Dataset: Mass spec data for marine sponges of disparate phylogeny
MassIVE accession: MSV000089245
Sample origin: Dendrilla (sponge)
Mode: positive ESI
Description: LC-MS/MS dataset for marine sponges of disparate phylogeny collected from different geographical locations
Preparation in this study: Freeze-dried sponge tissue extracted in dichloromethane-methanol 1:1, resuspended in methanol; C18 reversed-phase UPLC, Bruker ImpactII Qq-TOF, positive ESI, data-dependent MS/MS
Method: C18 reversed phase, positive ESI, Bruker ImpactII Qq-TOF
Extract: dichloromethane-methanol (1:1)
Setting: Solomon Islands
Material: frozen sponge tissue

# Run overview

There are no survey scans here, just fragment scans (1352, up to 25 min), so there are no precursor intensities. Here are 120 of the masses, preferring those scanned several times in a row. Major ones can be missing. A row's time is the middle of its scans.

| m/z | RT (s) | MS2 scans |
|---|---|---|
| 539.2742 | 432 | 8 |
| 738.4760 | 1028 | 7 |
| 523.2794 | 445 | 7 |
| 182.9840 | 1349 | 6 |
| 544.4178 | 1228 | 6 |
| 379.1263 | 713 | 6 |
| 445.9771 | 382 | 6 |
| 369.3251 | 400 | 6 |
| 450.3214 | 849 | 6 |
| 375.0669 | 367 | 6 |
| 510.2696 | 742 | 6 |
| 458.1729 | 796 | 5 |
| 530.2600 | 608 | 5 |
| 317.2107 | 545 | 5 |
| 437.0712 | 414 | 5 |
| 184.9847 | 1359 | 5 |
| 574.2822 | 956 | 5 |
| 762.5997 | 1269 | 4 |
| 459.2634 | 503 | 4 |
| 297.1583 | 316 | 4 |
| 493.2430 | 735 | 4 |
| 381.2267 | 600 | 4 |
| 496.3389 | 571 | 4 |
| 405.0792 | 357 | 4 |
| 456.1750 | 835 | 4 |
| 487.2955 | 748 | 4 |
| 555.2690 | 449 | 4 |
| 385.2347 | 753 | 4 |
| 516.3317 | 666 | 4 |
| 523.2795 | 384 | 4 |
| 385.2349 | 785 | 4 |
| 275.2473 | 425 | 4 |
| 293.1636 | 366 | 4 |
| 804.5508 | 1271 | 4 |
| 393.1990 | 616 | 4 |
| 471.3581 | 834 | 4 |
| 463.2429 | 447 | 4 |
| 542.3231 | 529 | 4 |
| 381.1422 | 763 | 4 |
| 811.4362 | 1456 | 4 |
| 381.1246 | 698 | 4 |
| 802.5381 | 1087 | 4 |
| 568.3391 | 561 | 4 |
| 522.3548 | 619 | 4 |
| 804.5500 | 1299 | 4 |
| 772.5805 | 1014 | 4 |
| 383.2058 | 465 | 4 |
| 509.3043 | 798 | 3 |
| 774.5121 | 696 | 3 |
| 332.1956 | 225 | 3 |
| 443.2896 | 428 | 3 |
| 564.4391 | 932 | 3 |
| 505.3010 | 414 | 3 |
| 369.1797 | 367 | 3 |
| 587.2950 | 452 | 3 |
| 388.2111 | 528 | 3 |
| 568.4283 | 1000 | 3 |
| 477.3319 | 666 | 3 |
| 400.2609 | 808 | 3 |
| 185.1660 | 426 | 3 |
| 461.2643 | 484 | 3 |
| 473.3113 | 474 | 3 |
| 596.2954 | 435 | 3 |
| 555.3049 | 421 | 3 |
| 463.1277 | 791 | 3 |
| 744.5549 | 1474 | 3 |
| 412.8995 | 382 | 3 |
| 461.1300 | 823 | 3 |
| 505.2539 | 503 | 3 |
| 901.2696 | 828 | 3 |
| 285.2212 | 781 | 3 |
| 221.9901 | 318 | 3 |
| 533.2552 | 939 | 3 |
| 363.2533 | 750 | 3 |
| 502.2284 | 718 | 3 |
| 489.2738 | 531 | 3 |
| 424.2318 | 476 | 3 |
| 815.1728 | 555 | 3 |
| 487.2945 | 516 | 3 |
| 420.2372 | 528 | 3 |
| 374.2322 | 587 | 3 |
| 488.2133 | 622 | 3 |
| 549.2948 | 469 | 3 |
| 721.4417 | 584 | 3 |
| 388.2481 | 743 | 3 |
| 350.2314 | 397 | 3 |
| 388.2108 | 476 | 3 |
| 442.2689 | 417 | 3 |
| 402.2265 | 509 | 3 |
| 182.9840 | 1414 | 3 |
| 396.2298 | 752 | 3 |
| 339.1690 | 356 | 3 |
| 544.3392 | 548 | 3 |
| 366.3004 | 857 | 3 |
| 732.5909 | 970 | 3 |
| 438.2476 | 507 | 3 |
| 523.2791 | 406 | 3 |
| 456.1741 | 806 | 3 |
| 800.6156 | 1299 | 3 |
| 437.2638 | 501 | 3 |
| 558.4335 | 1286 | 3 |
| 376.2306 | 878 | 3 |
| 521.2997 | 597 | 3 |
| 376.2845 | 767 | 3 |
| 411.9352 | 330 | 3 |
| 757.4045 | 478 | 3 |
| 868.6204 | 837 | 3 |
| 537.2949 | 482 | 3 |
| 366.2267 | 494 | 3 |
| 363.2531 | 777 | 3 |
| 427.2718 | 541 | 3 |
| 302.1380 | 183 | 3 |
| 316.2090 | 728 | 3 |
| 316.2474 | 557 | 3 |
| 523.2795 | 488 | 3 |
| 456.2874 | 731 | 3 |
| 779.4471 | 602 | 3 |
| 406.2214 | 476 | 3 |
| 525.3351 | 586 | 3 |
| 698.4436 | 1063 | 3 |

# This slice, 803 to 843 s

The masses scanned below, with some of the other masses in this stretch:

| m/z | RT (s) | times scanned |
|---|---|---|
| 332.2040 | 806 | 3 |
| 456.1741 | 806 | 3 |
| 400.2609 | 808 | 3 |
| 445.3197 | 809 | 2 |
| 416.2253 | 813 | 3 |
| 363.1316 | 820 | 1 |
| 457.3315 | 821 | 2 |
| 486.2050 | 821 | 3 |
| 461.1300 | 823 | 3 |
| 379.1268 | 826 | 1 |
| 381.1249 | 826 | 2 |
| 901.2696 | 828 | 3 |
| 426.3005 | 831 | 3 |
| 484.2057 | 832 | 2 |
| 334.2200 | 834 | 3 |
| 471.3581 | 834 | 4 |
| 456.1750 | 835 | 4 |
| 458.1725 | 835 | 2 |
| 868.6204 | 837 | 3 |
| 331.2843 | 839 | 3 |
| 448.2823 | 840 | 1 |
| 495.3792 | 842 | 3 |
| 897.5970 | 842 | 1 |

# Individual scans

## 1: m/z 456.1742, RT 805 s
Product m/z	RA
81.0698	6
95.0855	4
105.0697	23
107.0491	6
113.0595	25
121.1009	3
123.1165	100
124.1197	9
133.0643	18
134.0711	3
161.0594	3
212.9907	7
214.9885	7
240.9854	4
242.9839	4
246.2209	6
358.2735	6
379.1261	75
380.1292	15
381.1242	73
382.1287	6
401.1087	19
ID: Likely formula C22H31BrO4 ([M+NH4]+, ion C22H35BrNO4+). Likely class: Prenol lipids.
Structure candidates for C22H31BrO4 [M+NH4]+, most likely first:
  22% CC(=O)OC1(C)CCCC(C)(C)C1CC(=O)C(C)=CCCc1coc(Br)c1
  78% not listed
Peaks:
  81.0698 C6H9+
  95.0855 C7H11+
  105.0697 C8H9+
  107.0491 C7H7O+
  113.0595 C6H9O2+
  123.1165 C9H15+
  133.0643 C9H9O+
  212.9907 C9H10BrO+
  240.9854 C10H10BrO2+
  246.2209 C17H28N+
  379.1261 C20H28BrO2+ (loss of C2H7NO2)

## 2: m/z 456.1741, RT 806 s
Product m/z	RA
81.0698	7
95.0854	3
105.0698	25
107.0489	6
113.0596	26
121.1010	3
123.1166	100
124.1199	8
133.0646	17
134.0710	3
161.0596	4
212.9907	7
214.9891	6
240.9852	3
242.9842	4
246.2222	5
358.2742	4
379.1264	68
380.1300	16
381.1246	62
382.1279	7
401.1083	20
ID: Likely formula C22H31BrO4 ([M+NH4]+, ion C22H35BrNO4+). Likely class: Prenol lipids.
Structure candidates for C22H31BrO4 [M+NH4]+, most likely first:
  22% CC(=O)OC1(C)CCCC(C)(C)C1CC(=O)C(C)=CCCc1coc(Br)c1
  78% not listed
Peaks:
  81.0698 C6H9+
  105.0698 C8H9+
  107.0489 C7H7O+
  113.0596 C6H9O2+
  123.1166 C9H15+
  133.0646 C9H9O+
  161.0596 C10H9O2+
  212.9907 C9H10BrO+
  246.2222 C17H28N+
  379.1264 C20H28BrO2+ (loss of C2H7NO2)

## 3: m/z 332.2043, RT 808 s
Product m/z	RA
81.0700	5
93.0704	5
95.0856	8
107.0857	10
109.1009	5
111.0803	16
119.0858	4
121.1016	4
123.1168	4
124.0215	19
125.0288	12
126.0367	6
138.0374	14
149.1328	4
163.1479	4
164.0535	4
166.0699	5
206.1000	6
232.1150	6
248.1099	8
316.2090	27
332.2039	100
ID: Best ion formula, uncertain: C20H30NOS+.
Peaks:
  81.0700 C6H9+
  93.0704 C7H9+
  95.0856 C7H11+
  107.0857 C8H11+
  109.1009 C8H13+
  111.0803 C7H11O+
  119.0858 C9H11+
  121.1016 C9H13+
  123.1168 C9H15+
  124.0215 C6H6NS+
  126.0367 C6H8NS+
  138.0374 C7H8NS+
  149.1328 C11H17+
  163.1479 C12H19+
  164.0535 C9H10NS+
  206.1000 C12H16NS+
  232.1150 C14H18NS+
  248.1099 C14H18NOS+ (loss of C6H12)
  332.2039 C20H30NOS+ (precursor)

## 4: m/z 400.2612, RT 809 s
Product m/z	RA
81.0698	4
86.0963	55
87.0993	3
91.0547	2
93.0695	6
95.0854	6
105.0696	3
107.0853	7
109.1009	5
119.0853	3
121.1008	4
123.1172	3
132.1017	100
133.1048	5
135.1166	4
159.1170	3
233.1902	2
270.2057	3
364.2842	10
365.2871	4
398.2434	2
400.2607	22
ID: Best ion formula, uncertain: C26H35NNaO+. Another ion of the same compound would help confirm this. Much of the strong signal is not assigned to this ion.

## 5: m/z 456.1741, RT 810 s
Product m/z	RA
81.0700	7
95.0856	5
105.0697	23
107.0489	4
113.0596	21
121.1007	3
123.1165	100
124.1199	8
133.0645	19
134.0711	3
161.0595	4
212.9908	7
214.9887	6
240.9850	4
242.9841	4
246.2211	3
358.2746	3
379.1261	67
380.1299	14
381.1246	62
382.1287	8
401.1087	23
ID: Likely formula C22H31BrO4 ([M+NH4]+, ion C22H35BrNO4+).
Structure candidates for C22H31BrO4 [M+NH4]+, most likely first:
  22% CC(=O)OC1(C)CCCC(C)(C)C1CC(=O)C(C)=CCCc1coc(Br)c1
  78% not listed
Peaks:
  81.0700 C6H9+
  95.0856 C7H11+
  105.0697 C8H9+
  107.0489 C7H7O+
  113.0596 C6H9O2+
  123.1165 C9H15+
  133.0645 C9H9O+
  161.0595 C10H9O2+
  212.9908 C9H10BrO+
  240.9850 C10H10BrO2+
  379.1261 C20H28BrO2+ (loss of C2H7NO2)

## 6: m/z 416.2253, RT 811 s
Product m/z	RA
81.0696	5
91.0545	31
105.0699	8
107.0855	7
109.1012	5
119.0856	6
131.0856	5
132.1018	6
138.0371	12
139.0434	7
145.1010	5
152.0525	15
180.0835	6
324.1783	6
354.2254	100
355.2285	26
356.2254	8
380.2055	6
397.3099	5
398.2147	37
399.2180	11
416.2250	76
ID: Likely formula C24H33NO3S ([M+H]+, ion C24H34NO3S+).
Peaks:
  81.0696 C6H9+
  91.0545 C7H7+
  105.0699 C8H9+
  107.0855 C8H11+
  109.1012 C8H13+
  119.0856 C9H11+
  131.0856 C10H11+
  132.1018 C6H14NO2+
  138.0371 C7H8NS+
  145.1010 C11H13+
  152.0525 C8H10NS+
  180.0835 C10H14NS+
  324.1783 C21H26NS+ (loss of C3H8O3)
  354.2254 C23H32NS+ (loss of CH2O3)
  380.2055 C24H30NOS+ (loss of 2 H2O)
  398.2147 C24H32NO2S+ (loss of H2O)
  416.2250 C24H34NO3S+ (precursor)

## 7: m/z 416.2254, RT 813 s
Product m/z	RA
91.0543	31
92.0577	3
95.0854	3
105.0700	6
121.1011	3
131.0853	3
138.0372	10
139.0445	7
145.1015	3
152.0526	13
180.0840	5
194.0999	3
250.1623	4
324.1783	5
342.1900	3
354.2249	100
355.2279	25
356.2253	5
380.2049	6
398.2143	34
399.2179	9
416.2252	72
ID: Likely formula C24H33NO3S ([M+H]+, ion C24H34NO3S+).
Peaks:
  91.0543 C7H7+
  105.0700 C8H9+
  138.0372 C7H8NS+
  152.0526 C8H10NS+
  180.0840 C10H14NS+
  250.1623 C15H24NS+
  324.1783 C21H26NS+ (loss of C3H8O3)
  354.2249 C23H32NS+ (loss of CH2O3)
  380.2049 C24H30NOS+ (loss of 2 H2O)
  398.2143 C24H32NO2S+ (loss of H2O)
  416.2252 C24H34NO3S+ (precursor)

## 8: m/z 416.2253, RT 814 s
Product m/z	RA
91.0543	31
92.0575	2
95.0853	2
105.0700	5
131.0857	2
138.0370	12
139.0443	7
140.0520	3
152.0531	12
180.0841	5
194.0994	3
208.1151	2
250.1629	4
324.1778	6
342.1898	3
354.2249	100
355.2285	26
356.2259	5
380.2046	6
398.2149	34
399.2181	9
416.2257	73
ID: Likely formula C24H33NO3S ([M+H]+, ion C24H34NO3S+).
Peaks:
  91.0543 C7H7+
  105.0700 C8H9+
  138.0370 C7H8NS+
  152.0531 C8H10NS+
  180.0841 C10H14NS+
  250.1629 C15H24NS+
  324.1778 C21H26NS+ (loss of C3H8O3)
  354.2249 C23H32NS+ (loss of CH2O3)
  380.2046 C24H30NOS+ (loss of 2 H2O)
  398.2149 C24H32NO2S+ (loss of H2O)
  416.2257 C24H34NO3S+ (precursor)

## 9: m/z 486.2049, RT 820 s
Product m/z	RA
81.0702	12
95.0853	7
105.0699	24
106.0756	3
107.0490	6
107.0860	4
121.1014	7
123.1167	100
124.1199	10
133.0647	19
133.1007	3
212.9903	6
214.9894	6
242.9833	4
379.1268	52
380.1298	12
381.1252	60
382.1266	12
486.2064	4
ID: Fragments with one fitting formula: 123.1167 C9H15+, 121.1014 C9H13+, 105.0699 C8H9+, 95.0853 C7H11+, 81.0702 C6H9+.

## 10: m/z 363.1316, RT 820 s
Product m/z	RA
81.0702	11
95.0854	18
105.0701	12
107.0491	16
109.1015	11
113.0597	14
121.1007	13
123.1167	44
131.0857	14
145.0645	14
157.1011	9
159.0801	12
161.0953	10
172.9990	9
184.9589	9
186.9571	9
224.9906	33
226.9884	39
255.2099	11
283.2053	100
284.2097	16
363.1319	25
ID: Fragments with one fitting formula: 157.1011 C12H13+, 131.0857 C10H11+, 123.1167 C9H15+, 121.1007 C9H13+, 109.1015 C8H13+, 105.0701 C8H9+, 95.0854 C7H11+, 81.0702 C6H9+.

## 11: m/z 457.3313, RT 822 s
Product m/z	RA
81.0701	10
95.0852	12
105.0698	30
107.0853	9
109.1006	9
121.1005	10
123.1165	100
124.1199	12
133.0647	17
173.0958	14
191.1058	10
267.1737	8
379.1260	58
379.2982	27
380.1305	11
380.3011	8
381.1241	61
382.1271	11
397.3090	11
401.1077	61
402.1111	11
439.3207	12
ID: Ion formula C29H45O4+; adduct and structure open.
Peaks:
  81.0701 C6H9+
  95.0852 C7H11+
  105.0698 C8H9+
  107.0853 C8H11+
  109.1006 C8H13+
  121.1005 C9H13+
  123.1165 C9H15+
  133.0647 C9H9O+
  173.0958 C12H13O+
  191.1058 C12H15O2+
  267.1737 C19H23O+
  379.2982 C27H39O+ (loss of C2H6O3)
  397.3090 C27H41O2+ (loss of C2H4O2)
  439.3207 C29H43O3+ (loss of H2O)

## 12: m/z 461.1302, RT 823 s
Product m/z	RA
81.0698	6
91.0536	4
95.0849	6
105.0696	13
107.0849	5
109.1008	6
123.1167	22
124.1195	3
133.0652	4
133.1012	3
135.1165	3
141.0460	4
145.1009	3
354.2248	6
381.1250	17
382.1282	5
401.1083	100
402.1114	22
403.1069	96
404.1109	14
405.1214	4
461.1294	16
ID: Ion formula C22H31BrNaO4+; adduct and structure open. Another ion of the same compound would help confirm this.

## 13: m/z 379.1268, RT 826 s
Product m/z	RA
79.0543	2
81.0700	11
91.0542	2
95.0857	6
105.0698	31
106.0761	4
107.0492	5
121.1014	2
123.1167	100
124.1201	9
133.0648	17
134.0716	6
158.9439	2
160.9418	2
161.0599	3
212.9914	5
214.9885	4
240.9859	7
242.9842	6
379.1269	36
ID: Fragments with one fitting formula: 123.1167 C9H15+, 105.0698 C8H9+, 95.0857 C7H11+, 81.0700 C6H9+.

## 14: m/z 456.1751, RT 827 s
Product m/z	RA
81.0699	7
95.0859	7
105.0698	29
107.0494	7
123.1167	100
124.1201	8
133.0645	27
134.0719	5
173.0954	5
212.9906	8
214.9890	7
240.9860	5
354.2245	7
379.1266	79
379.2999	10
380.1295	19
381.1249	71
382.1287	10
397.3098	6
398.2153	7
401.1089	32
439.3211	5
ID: Likely formula C22H31BrO4 ([M+NH4]+, ion C22H35BrNO4+). Likely class: Prenol lipids.
Structure candidates for C22H31BrO4 [M+NH4]+, most likely first:
  22% CC(=O)OC1(C)CCCC(C)(C)C1CC(=O)C(C)=CCCc1coc(Br)c1
  78% not listed
Peaks:
  81.0699 C6H9+
  95.0859 C7H11+
  105.0698 C8H9+
  107.0494 C7H7O+
  123.1167 C9H15+
  133.0645 C9H9O+
  173.0954 C12H13O+
  212.9906 C9H10BrO+
  240.9860 C10H10BrO2+
  379.1266 C20H28BrO2+ (loss of C2H7NO2)

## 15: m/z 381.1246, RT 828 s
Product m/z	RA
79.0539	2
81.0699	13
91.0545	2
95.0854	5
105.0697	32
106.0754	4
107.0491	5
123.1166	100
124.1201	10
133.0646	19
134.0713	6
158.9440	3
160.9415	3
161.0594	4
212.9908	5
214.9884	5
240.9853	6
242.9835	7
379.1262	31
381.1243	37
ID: Fragments with one fitting formula: 123.1166 C9H15+, 105.0697 C8H9+, 81.0699 C6H9+.

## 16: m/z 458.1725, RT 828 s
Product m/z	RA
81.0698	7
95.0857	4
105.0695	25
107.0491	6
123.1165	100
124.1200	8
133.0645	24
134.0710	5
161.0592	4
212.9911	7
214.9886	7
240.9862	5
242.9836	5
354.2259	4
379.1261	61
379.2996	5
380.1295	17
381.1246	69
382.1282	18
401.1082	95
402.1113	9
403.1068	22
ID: Fragments with one fitting formula: 123.1165 C9H15+, 105.0695 C8H9+, 81.0698 C6H9+.

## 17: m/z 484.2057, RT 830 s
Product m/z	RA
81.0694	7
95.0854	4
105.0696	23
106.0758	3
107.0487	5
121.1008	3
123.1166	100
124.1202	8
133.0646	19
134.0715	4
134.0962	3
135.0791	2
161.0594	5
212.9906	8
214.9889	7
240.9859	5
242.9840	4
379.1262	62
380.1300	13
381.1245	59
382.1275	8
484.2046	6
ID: Fragments with one fitting formula: 123.1166 C9H15+, 105.0696 C8H9+, 81.0694 C6H9+.

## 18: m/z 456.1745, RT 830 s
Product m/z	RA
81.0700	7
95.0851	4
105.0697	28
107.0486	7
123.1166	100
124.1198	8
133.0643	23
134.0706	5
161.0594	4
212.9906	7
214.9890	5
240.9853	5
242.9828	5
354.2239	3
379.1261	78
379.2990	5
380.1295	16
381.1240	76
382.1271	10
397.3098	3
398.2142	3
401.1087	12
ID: Likely formula C22H31BrO4 ([M+NH4]+, ion C22H35BrNO4+). Likely class: Prenol lipids.
Structure candidates for C22H31BrO4 [M+NH4]+, most likely first:
  22% CC(=O)OC1(C)CCCC(C)(C)C1CC(=O)C(C)=CCCc1coc(Br)c1
  78% not listed
Peaks:
  81.0700 C6H9+
  95.0851 C7H11+
  105.0697 C8H9+
  107.0486 C7H7O+
  123.1166 C9H15+
  133.0643 C9H9O+
  161.0594 C10H9O2+
  212.9906 C9H10BrO+
  240.9853 C10H10BrO2+
  379.1261 C20H28BrO2+ (loss of C2H7NO2)

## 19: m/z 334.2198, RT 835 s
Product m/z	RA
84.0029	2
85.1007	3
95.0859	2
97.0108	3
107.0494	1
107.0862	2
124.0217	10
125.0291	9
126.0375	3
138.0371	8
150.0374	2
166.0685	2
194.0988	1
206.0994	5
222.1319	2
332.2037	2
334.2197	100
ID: Best ion formula, uncertain: C20H32NOS+.
Peaks:
  85.1007 C6H13+
  95.0859 C7H11+
  97.0108 C5H5S+
  107.0494 C7H7O+
  107.0862 C8H11+
  124.0217 C6H6NS+
  126.0375 C6H8NS+
  138.0371 C7H8NS+
  150.0374 C8H8NS+
  166.0685 C9H12NS+
  194.0988 C11H16NS+
  206.0994 C12H16NS+
  222.1319 C13H20NS+
  334.2197 C20H32NOS+ (precursor)

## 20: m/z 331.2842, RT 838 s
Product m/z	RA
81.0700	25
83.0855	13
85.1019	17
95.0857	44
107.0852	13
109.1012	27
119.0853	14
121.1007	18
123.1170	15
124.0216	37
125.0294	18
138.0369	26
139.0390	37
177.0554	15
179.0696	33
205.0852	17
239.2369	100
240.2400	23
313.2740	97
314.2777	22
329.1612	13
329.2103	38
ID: Likely formula C19H38O4 ([M+H]+, ion C19H39O4+).
Structure candidates for C19H38O4 [M+H]+, most likely first:
  7% 3-[(E)-5-hydroxyhexadec-6-enoxy]propane-1,2-diol, CCCCCCCCCC=CC(O)CCCCOCC(O)CO
  4% Ceratodictyol, CCCCCCCCCCC(O)C=CCCCOCC(O)CO
  89% not listed
Peaks:
  81.0700 C6H9+
  83.0855 C6H11+
  85.1019 C6H13+
  95.0857 C7H11+
  107.0852 C8H11+
  109.1012 C8H13+
  119.0853 C9H11+
  121.1007 C9H13+
  123.1170 C9H15+
  239.2369 C16H31O+ (loss of C3H8O3)
  313.2740 C19H37O3+ (loss of H2O)

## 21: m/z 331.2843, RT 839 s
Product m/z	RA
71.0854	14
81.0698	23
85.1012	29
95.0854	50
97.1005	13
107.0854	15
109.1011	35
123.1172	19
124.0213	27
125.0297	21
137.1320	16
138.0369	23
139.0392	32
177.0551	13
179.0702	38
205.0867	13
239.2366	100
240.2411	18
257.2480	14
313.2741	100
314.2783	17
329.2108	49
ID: Tentative: MG 16:0 (C19H38O4, [M+H]+). Ambiguous: Ceratodictyol fits too. (monoacylglycerol).
Peaks:
  71.0854 C5H11+
  81.0698 C6H9+
  85.1012 C6H13+
  95.0854 C7H11+
  97.1005 C7H13+
  109.1011 C8H13+
  123.1172 C9H15+
  137.1320 C10H17+
  239.2366 C16H31O+ (loss of C3H8O3)
  257.2480 C16H33O2+ (loss of C3H6O2)
  313.2741 C19H37O3+ (loss of H2O)

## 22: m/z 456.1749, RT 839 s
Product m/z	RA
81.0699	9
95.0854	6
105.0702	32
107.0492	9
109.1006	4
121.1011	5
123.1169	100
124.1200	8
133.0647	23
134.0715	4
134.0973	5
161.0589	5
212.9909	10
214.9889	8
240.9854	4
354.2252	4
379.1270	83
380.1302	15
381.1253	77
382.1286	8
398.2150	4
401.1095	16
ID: Likely formula C22H31BrO4 ([M+NH4]+, ion C22H35BrNO4+).
Structure candidates for C22H31BrO4 [M+NH4]+, most likely first:
  22% CC(=O)OC1(C)CCCC(C)(C)C1CC(=O)C(C)=CCCc1coc(Br)c1
  78% not listed
Peaks:
  81.0699 C6H9+
  95.0854 C7H11+
  105.0702 C8H9+
  107.0492 C7H7O+
  109.1006 C8H13+
  121.1011 C9H13+
  123.1169 C9H15+
  133.0647 C9H9O+
  161.0589 C10H9O2+
  212.9909 C9H10BrO+
  240.9854 C10H10BrO2+
  379.1270 C20H28BrO2+ (loss of C2H7NO2)

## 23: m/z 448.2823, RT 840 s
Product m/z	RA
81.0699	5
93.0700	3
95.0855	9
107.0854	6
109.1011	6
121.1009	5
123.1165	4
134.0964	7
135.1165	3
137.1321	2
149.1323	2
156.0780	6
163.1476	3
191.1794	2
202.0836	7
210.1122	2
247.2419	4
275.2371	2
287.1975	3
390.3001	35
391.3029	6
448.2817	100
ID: Best ion formula, uncertain: C27H39NNaO3+. Another ion of the same compound would help confirm this.
Peaks:
  81.0699 C6H9+
  93.0700 C7H9+
  95.0855 C7H11+
  107.0854 C8H11+
  109.1011 C8H13+
  121.1009 C9H13+
  123.1165 C9H15+
  134.0964 C9H12N+
  135.1165 C10H15+
  137.1321 C10H17+
  149.1323 C11H17+
  156.0780 C9H11NNa+
  163.1476 C12H19+
  191.1794 C14H23+
  202.0836 C10H13NNaO2+
  210.1122 C11H16NO3+
  247.2419 C18H31+
  275.2371 C19H31O+
  287.1975 C17H28NaO2+
  448.2817 C27H39NNaO3+ (precursor)

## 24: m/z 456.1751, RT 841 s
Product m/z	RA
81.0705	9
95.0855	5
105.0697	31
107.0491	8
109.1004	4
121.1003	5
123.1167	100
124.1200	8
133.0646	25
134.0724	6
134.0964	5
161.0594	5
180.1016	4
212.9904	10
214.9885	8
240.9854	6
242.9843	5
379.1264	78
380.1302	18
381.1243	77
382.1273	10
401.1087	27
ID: Likely formula C22H31BrO4 ([M+NH4]+, ion C22H35BrNO4+). Likely class: Prenol lipids.
Structure candidates for C22H31BrO4 [M+NH4]+, most likely first:
  22% CC(=O)OC1(C)CCCC(C)(C)C1CC(=O)C(C)=CCCc1coc(Br)c1
  78% not listed
Peaks:
  81.0705 C6H9+
  95.0855 C7H11+
  105.0697 C8H9+
  107.0491 C7H7O+
  109.1004 C8H13+
  121.1003 C9H13+
  123.1167 C9H15+
  133.0646 C9H9O+
  161.0594 C10H9O2+
  180.1016 C10H14NO2+
  212.9904 C9H10BrO+
  240.9854 C10H10BrO2+
  379.1264 C20H28BrO2+ (loss of C2H7NO2)

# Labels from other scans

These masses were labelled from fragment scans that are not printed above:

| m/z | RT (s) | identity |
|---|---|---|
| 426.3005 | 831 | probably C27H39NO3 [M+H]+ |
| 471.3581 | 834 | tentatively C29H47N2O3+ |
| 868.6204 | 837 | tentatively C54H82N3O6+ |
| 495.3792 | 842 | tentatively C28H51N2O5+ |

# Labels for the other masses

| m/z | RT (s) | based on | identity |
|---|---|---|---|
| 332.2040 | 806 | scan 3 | tentatively C20H30NOS+ |
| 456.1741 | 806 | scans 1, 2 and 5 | probably C22H31BrO4 [M+NH4]+ |
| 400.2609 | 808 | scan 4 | tentatively C26H35NNaO+ (the spectrum may be mixed) |
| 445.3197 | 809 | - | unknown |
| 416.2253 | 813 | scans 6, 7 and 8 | probably C24H33NO3S [M+H]+ |
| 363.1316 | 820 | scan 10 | unknown |
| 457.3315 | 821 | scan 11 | C29H45O4+ |
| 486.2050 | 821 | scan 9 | unknown |
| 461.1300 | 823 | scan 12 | probably C22H31BrNaO4+ |
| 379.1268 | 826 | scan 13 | unknown |
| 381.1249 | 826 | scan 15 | unknown |
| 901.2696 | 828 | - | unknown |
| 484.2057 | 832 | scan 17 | unknown |
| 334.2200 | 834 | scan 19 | tentatively C20H32NOS+ |
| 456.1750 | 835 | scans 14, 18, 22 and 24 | probably C22H31BrO4 [M+NH4]+ |
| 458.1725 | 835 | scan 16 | unknown |
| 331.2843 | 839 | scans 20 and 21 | tentatively MG 16:0 or an isomer, C19H38O4 [M+H]+ |
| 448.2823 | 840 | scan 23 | tentatively C27H39NNaO3+ |
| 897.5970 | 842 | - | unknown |